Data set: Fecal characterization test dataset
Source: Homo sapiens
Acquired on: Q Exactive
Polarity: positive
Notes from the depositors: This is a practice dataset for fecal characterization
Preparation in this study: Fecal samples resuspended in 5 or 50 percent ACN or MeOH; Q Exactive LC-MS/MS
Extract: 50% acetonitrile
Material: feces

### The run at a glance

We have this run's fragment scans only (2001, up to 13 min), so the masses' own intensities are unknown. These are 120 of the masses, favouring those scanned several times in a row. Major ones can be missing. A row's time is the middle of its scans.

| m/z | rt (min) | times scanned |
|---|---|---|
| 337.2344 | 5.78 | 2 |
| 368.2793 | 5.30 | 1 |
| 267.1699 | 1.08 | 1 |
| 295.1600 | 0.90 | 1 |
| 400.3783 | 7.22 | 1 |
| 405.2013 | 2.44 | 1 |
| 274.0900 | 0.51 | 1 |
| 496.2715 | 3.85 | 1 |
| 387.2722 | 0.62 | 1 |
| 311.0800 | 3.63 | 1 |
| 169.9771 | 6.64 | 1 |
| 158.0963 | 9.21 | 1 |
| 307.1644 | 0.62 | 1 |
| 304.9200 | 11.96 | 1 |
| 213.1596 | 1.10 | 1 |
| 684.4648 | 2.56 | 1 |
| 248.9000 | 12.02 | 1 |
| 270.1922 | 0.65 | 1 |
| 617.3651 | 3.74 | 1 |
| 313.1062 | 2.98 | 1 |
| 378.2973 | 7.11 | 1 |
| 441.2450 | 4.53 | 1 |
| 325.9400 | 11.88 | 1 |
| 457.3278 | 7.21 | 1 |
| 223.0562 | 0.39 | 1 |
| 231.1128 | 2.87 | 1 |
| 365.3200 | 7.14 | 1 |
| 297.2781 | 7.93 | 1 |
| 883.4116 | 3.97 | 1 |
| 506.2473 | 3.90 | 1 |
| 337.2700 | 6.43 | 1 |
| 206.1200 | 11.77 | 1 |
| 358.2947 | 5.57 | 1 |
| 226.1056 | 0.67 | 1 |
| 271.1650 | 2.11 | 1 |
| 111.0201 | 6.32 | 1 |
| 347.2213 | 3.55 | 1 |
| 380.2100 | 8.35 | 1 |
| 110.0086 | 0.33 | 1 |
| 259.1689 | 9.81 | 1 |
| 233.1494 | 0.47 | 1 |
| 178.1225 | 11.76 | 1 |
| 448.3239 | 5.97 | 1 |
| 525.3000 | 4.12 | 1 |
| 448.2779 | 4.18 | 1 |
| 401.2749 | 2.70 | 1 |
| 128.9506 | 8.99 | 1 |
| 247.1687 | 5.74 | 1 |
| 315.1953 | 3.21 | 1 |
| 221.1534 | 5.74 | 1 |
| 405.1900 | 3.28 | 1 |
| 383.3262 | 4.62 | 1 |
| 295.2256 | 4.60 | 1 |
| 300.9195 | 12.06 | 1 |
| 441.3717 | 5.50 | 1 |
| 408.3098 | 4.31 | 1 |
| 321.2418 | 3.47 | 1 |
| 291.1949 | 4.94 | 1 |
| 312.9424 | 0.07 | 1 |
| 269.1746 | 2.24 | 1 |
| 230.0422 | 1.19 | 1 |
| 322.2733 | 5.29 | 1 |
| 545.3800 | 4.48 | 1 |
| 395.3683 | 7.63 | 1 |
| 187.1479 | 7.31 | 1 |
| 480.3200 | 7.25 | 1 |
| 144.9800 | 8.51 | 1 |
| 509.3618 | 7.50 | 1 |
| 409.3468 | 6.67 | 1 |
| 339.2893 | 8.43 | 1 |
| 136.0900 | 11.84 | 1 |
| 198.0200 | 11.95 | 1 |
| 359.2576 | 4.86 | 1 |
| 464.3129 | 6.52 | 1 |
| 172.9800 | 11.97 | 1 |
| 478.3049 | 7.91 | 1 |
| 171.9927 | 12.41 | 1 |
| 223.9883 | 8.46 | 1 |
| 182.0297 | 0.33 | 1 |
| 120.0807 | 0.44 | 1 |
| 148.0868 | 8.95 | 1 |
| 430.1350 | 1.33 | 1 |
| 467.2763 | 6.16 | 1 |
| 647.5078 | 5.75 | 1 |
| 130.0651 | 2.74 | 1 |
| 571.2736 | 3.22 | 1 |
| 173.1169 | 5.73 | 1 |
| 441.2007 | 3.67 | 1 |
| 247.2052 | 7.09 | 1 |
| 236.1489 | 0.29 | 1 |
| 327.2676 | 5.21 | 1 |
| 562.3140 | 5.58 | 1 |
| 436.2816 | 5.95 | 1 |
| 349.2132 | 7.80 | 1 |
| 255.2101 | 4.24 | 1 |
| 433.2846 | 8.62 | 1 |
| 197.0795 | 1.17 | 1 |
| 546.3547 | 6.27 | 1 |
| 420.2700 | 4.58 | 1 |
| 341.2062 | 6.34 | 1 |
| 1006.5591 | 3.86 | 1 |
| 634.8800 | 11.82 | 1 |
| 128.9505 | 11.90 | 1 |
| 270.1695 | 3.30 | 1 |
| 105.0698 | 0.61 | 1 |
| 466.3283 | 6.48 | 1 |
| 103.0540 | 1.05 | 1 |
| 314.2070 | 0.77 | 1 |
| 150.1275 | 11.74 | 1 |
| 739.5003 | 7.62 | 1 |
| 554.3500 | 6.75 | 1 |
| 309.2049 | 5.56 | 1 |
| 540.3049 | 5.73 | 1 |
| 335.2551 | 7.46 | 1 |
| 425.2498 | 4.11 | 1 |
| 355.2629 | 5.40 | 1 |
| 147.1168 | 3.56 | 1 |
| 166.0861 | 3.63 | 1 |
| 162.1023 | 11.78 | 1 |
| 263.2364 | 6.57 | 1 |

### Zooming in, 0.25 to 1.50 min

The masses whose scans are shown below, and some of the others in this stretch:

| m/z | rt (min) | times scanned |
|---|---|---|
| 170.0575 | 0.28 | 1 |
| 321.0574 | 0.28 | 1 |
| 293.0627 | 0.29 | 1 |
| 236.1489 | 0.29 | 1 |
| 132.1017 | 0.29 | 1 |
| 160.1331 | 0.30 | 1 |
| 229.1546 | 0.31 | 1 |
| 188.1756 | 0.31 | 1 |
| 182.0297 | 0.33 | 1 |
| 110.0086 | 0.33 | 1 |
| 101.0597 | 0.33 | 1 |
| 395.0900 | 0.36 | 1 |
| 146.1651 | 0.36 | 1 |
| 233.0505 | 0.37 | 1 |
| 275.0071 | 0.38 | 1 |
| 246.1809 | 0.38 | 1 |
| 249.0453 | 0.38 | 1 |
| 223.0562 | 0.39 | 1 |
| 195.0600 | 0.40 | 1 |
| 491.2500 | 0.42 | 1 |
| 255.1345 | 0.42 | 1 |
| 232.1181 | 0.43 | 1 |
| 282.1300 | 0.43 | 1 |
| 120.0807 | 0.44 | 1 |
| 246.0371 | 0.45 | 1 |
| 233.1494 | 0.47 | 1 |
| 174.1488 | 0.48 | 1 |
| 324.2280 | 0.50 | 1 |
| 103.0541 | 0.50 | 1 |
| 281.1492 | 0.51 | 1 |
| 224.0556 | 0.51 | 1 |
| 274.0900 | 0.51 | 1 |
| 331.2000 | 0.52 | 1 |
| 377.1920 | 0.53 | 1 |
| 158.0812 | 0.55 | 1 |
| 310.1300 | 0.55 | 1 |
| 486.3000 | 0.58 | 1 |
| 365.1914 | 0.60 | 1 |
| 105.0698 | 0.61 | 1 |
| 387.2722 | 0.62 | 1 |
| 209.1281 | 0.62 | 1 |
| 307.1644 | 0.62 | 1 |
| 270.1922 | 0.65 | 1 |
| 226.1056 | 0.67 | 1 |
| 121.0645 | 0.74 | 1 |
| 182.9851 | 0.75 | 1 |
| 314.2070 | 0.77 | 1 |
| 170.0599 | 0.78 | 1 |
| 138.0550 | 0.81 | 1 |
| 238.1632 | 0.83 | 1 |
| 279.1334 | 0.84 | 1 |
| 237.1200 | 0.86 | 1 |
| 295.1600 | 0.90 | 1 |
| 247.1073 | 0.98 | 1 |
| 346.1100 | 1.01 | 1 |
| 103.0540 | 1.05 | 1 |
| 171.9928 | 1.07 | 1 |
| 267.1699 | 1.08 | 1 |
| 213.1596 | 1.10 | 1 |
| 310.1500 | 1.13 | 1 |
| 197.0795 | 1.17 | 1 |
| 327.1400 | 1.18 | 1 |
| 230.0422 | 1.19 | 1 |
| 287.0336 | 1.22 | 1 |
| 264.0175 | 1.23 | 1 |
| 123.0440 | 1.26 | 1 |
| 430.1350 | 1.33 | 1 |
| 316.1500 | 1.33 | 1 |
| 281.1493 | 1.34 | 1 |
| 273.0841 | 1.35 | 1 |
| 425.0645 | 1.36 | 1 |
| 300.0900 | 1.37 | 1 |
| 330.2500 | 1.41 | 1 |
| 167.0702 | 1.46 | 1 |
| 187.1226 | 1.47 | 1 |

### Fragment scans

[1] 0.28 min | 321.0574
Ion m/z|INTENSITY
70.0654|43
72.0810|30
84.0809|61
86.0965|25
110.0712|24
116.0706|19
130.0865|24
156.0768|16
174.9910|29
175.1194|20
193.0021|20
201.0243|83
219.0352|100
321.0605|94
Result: Low-mass fragments fit 110.0712 C5H8N3+, 86.0965 C5H12N+, 84.0809 C5H10N+, 72.0810 C4H10N+, 70.0654 C4H8N+. Possible markers: 110.0712 (histidine immonium), 86.0965 (leucine or isoleucine immonium), 84.0809 (lysine or pipecolate immonium). Formula: undetermined. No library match.

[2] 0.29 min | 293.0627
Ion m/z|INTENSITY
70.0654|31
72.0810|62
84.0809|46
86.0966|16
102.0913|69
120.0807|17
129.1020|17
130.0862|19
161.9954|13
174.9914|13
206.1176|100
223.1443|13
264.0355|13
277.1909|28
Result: Low-mass fragments fit 130.0862 C6H12NO2+, 102.0913 C5H12NO+, 84.0809 C5H10N+, 72.0810 C4H10N+, 70.0654 C4H8N+. Possible markers: 84.0809 (lysine or pipecolate immonium), 70.0654 (proline immonium). Formula: undetermined. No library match.

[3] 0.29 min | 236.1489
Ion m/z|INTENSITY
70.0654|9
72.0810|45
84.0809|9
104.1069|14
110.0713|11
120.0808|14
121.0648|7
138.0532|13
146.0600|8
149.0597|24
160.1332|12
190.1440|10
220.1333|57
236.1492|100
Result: Neutral losses: CH2O2 to 190.1440, C5H8O4 to 104.1069. Ion formula probably C10H22NO5+. The call may need more than this one scan. Estimated probability 0.63.
Ranked candidates for C10H22NO5 [M]+: C[N+](C)(C)CCOC1OCC(O)C(O)C1O (in silico): 0.05; C[N+](C)(C)CCOC1OC(CO)C(O)C1O (in silico): 0.05; not listed: 0.90

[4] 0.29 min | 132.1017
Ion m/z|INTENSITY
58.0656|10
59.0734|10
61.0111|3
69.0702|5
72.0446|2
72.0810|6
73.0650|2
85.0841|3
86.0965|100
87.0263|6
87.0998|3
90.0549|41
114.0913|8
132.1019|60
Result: Neutral losses: C3H6 to 90.0549, CH2O2 to 86.0965. Fragments: 90.0549 C3H8NO2+, 86.0965 C5H12N+. Tentatively Leucine, CC(C)CC(N)C(=O)O or a related isomer (C6H13NO2, [M+H]+). Estimated probability 0.54. Likely class: Carboxylic acids and derivatives.

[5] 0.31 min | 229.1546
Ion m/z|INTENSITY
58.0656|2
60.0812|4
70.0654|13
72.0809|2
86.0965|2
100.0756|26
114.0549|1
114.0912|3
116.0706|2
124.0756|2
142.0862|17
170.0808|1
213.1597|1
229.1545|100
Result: Assigned product ions: 142.0862 C7H12NO2+, 100.0756 C5H10NO+, 70.0654 C4H8N+, 60.0812 C3H10N+. Tentatively Tmap, CC(C(=O)N1CCCC1C(=O)[O-])[N+](C)(C)C (C11H21N2O3, [M]+). Estimated probability 0.67.
Ranked candidates for C11H20N2O3 [M]+: Tmap, CC(C(=O)N1CCCC1C(=O)[O-])[N+](C)(C)C: 0.67; not listed: 0.33

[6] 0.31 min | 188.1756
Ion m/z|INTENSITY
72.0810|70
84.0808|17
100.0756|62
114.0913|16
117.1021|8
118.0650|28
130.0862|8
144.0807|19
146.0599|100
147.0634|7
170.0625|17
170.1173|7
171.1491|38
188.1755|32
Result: Neutral losses: NH3 to 171.1491. The ion is C9H22N3O+. Estimated probability 1.00. Likely class: Carboximidic acids and derivatives.

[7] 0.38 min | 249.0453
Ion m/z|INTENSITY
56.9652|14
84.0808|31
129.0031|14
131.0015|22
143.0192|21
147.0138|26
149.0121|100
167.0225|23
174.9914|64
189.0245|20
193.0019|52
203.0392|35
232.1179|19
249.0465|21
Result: Neutral losses: CH2O2 to 203.0392, C2H4O2 to 189.0245. Formula: undetermined. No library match.

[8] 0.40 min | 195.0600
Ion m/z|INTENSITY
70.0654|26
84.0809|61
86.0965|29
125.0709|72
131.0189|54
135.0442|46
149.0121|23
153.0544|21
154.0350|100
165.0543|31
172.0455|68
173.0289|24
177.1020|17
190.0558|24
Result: Low-mass fragments fit 125.0709 C6H9N2O+, 70.0654 C4H8N+. Possible markers: 70.0654 (proline immonium). Formula: undetermined. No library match.

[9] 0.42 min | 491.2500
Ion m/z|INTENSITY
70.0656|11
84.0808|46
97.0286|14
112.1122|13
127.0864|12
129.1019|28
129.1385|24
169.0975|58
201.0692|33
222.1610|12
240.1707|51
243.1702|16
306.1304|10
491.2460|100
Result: Low-mass fragments fit 169.0975 C8H13N2O2+, 129.1385 C7H17N2+, 129.1019 C6H13N2O+, 97.0286 C5H5O2+, 84.0808 C5H10N+. Possible markers: 84.0808 (lysine or pipecolate immonium). Formula: undetermined. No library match.

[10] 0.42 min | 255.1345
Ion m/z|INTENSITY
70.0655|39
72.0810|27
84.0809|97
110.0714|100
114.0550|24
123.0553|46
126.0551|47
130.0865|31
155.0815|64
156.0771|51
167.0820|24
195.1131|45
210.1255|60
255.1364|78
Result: Neutral losses: C2H4O2 to 195.1131. Low-mass fragments fit 155.0815 C7H11N2O2+, 126.0551 C6H8NO2+, 123.0553 C6H7N2O+, 110.0714 C5H8N3+, 84.0809 C5H10N+. Possible markers: 110.0714 (histidine immonium), 84.0809 (lysine or pipecolate immonium). Formula: undetermined. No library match.

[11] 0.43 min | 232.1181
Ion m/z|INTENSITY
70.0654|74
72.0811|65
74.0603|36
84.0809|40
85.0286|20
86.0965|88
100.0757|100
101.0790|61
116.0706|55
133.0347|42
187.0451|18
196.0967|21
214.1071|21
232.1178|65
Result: Neutral losses: H2O to 214.1071, 2 H2O to 196.0967, C5H8O4 to 100.0757, C6H10O5 to 70.0654. Ion formula probably C10H18NO5+. Estimated probability 0.82.

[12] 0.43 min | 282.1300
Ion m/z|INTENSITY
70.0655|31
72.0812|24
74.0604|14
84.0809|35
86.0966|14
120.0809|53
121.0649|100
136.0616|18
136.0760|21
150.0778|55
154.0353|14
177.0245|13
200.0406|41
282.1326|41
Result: Low-mass fragments fit 136.0616 C5H6N5+, 120.0809 C8H10N+, 84.0809 C5H10N+, 72.0812 C4H10N+, 70.0655 C4H8N+. Possible markers: 136.0616 (protonated adenine), 120.0809 (phenylalanine immonium), 84.0809 (lysine or pipecolate immonium). Formula: undetermined. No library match.

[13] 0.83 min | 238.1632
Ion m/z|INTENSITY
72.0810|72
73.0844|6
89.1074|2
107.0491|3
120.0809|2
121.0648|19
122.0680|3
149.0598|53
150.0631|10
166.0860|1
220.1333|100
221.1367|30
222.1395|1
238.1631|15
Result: Likely formula C13H20N2O2 ([M+H]+, ion C13H21N2O2+). Estimated probability 0.91. Likely class: Benzene and substituted derivatives. What was isolated is the M+1 isotope of that ion.

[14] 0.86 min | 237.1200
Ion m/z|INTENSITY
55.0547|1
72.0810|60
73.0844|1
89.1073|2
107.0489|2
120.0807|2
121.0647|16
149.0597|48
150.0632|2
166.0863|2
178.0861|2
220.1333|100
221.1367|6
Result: Low-mass fragments fit 72.0810 C4H10N+. Formula: undetermined. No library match.

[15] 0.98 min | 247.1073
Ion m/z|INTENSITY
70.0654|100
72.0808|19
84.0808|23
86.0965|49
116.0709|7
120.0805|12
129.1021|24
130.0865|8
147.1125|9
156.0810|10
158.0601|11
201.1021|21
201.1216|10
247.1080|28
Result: Neutral losses: CH2O2 to 201.1021. Likely formula C13H14N2O3 ([M+H]+, ion C13H15N2O3+). A better scan would help confirm this. Estimated probability 0.77.

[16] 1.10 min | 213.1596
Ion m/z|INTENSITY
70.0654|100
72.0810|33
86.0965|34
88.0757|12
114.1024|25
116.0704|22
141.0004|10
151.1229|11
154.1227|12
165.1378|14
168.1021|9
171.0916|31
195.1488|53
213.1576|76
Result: Neutral losses: H2O to 195.1488. Low-mass fragments fit 116.0704 C5H10NO2+, 88.0757 C4H10NO+, 86.0965 C5H12N+, 72.0810 C4H10N+, 70.0654 C4H8N+. Possible markers: 86.0965 (leucine or isoleucine immonium), 70.0654 (proline immonium). Ranked ion formulas (unconfirmed): C11H21N2O2+, score 0.90. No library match.

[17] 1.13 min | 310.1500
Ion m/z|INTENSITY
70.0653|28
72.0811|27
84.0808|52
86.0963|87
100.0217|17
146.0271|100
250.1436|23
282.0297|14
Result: Low-mass fragments fit 86.0963 C5H12N+, 84.0808 C5H10N+, 72.0811 C4H10N+, 70.0653 C4H8N+. Possible markers: 86.0963 (leucine or isoleucine immonium), 84.0808 (lysine or pipecolate immonium), 70.0653 (proline immonium). Ranked ion formulas (unconfirmed): C13H28NO3S2+, score 0.21. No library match.

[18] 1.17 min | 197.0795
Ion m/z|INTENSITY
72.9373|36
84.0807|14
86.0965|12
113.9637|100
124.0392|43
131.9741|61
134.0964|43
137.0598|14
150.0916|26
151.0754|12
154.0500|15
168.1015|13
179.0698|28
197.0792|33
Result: Neutral losses: H2O to 179.0698, CH2O2 to 151.0754, C2H4O2 to 137.0598. Low-mass fragments fit 154.0500 C7H8NO3+, 151.0754 C9H11O2+, 134.0964 C9H12N+, 124.0392 C6H6NO2+. Formula: undetermined. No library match.

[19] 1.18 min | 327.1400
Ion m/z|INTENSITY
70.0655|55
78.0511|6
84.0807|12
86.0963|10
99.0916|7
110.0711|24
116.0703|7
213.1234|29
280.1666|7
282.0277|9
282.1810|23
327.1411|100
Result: Low-mass fragments fit 110.0711 C5H8N3+, 99.0916 C5H11N2+, 86.0963 C5H12N+, 84.0807 C5H10N+, 70.0655 C4H8N+. Possible markers: 110.0711 (histidine immonium), 86.0963 (leucine or isoleucine immonium), 84.0807 (lysine or pipecolate immonium). Formula: undetermined. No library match.

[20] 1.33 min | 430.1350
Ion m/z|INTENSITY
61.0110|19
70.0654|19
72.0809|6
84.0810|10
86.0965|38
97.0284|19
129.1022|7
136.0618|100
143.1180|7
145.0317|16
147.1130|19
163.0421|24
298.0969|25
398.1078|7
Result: Low-mass fragments fit 147.1130 C6H15N2O2+, 136.0618 C5H6N5+, 97.0284 C5H5O2+, 86.0965 C5H12N+, 70.0654 C4H8N+. Possible markers: 136.0618 (protonated adenine), 86.0965 (leucine or isoleucine immonium), 70.0654 (proline immonium). Formula: undetermined. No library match.

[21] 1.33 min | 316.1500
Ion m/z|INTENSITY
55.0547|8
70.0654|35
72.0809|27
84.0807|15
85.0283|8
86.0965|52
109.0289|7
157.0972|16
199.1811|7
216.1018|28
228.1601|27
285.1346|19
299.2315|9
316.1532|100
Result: Low-mass fragments fit 157.0972 C7H13N2O2+, 86.0965 C5H12N+, 84.0807 C5H10N+, 72.0809 C4H10N+, 70.0654 C4H8N+. Possible markers: 86.0965 (leucine or isoleucine immonium), 84.0807 (lysine or pipecolate immonium), 70.0654 (proline immonium). Ranked ion formulas (unconfirmed): C13H22N3O6+, score 0.20. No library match.

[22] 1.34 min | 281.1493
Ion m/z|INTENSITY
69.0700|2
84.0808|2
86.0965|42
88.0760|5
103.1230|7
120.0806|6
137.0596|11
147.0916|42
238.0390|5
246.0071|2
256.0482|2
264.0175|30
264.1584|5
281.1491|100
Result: Ion formula probably C14H21N2O4+. A better scan would help confirm this. Estimated probability 0.74.

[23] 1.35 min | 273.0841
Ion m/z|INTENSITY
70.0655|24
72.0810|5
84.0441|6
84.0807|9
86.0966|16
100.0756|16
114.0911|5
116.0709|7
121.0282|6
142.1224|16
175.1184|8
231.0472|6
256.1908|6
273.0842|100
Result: Ion formula probably C12H14N2NaO4+. Another ion of the same compound would help confirm this. Estimated probability 0.60.

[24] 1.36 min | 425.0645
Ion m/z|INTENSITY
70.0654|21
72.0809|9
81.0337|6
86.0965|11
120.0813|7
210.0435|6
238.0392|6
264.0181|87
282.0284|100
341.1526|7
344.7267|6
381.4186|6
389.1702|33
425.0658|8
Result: Low-mass fragments fit 120.0813 C8H10N+, 86.0965 C5H12N+, 81.0337 C5H5O+, 72.0809 C4H10N+, 70.0654 C4H8N+. Possible markers: 70.0654 (proline immonium). Formula: undetermined. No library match.

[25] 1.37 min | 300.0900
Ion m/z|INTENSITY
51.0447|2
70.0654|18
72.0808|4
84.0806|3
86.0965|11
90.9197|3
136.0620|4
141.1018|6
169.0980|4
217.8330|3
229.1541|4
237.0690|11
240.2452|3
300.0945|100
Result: Low-mass fragments fit 136.0620 C5H6N5+, 86.0965 C5H12N+, 84.0806 C5H10N+, 72.0808 C4H10N+, 70.0654 C4H8N+. Possible markers: 136.0620 (protonated adenine), 86.0965 (leucine or isoleucine immonium), 84.0806 (lysine or pipecolate immonium). Formula: undetermined. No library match.

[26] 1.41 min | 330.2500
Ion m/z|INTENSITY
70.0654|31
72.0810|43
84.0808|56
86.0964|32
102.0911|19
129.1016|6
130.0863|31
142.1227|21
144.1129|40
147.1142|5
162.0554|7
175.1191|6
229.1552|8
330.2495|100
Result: Assigned product ions: 144.1129 C6H14N3O+, 86.0964 C5H12N+, 84.0808 C5H10N+, 72.0810 C4H10N+. Ion formula probably C15H32N5O3+. Estimated probability 0.75. Likely class: Carboxylic acids and derivatives.

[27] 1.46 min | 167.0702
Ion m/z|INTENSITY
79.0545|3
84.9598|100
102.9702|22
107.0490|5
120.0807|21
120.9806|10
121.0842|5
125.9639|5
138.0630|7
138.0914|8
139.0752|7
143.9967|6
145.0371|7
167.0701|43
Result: Formula: undetermined. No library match.

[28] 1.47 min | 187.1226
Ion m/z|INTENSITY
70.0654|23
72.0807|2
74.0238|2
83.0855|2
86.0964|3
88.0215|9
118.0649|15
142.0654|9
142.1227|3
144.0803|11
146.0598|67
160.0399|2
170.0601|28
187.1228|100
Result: Neutral losses: C2H7N to 142.0654. The ion is C12H15N2+.

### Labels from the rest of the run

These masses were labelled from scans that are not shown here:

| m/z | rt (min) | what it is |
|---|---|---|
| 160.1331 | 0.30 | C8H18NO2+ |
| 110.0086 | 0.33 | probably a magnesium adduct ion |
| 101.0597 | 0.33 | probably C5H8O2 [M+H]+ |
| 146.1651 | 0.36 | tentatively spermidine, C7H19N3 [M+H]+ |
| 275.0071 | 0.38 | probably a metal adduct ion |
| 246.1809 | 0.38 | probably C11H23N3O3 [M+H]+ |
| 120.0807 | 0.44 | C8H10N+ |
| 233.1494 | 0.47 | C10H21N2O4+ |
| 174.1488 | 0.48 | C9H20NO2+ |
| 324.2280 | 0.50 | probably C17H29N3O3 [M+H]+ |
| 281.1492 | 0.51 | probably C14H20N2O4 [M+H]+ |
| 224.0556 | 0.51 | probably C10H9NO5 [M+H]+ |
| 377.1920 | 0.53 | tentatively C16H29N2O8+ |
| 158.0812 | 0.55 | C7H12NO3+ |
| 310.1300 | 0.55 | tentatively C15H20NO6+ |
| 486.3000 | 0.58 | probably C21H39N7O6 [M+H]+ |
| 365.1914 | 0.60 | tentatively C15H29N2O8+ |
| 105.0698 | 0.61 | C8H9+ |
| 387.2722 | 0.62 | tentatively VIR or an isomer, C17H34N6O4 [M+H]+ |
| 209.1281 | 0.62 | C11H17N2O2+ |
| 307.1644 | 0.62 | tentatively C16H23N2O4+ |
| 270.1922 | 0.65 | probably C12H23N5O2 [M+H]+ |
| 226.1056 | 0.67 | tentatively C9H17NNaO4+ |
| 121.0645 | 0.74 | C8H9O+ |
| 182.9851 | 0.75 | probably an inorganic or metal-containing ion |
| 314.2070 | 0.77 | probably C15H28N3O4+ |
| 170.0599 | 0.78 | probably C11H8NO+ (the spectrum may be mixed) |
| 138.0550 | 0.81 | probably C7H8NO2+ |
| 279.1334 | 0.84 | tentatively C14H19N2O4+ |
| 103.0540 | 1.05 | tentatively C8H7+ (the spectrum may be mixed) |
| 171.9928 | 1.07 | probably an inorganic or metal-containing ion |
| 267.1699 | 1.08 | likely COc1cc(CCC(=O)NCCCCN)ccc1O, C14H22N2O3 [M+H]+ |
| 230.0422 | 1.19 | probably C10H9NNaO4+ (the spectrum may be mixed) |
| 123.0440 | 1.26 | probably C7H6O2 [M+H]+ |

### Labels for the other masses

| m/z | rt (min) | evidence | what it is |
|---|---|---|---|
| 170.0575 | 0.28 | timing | probably [M+K]+ of the molecule that gives 132.1017 (tentatively Leucine or an isomer) |
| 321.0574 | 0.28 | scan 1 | unknown |
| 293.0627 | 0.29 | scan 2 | unknown |
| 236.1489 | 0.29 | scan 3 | tentatively C10H22NO5+ |
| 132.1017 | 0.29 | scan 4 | tentatively Leucine or an isomer, C6H13NO2 [M+H]+ |
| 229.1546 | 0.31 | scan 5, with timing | tentatively Tmap, C11H21N2O3 [M]+, though it may just be [M+H-NH3]+ of the molecule that gives 246.1809 (C11H23N3O3) |
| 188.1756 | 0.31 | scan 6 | C9H22N3O+ |
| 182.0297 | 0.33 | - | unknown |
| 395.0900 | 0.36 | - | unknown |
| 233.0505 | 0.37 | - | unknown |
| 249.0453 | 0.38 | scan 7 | unknown |
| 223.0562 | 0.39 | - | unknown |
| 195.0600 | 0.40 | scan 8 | unknown |
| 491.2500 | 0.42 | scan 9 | unknown |
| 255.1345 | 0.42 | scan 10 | unknown |
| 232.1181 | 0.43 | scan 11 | tentatively C10H18NO5+ |
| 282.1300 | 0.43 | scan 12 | unknown |
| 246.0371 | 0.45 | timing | probably [M+Na]+ of the molecule that gives 224.0556 (C10H9NO5) |
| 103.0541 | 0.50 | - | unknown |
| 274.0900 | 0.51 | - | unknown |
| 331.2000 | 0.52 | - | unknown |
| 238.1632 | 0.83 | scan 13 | perhaps an isotope peak of C13H21N2O2+ |
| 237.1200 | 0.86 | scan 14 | unknown |
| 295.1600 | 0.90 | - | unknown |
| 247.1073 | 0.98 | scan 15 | probably C13H14N2O3 [M+H]+ |
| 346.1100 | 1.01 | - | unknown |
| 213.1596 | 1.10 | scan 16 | unknown |
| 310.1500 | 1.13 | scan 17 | unknown |
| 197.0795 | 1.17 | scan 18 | unknown |
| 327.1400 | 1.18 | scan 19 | unknown |
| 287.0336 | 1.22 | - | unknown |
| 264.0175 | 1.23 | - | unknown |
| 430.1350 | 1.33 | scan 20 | unknown |
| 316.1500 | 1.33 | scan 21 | unknown |
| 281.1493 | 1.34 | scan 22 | tentatively C14H21N2O4+ |
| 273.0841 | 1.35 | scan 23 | tentatively C12H14N2NaO4+ |
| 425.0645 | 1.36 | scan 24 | unknown |
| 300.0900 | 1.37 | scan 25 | unknown |
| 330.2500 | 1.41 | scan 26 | tentatively C15H32N5O3+ |
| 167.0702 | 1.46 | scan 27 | unknown |
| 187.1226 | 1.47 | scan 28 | probably C12H15N2+ |

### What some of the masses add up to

- At 0.29 min, 2 masses probably come from one molecule, tentatively Leucine or an isomer (C6H13NO2): 132.1017 [M+H]+ and 170.0575 [M+K]+.
- At 0.51 min, 2 masses probably come from one molecule, C10H9NO5: 224.0556 [M+H]+ and 246.0371 [M+Na]+.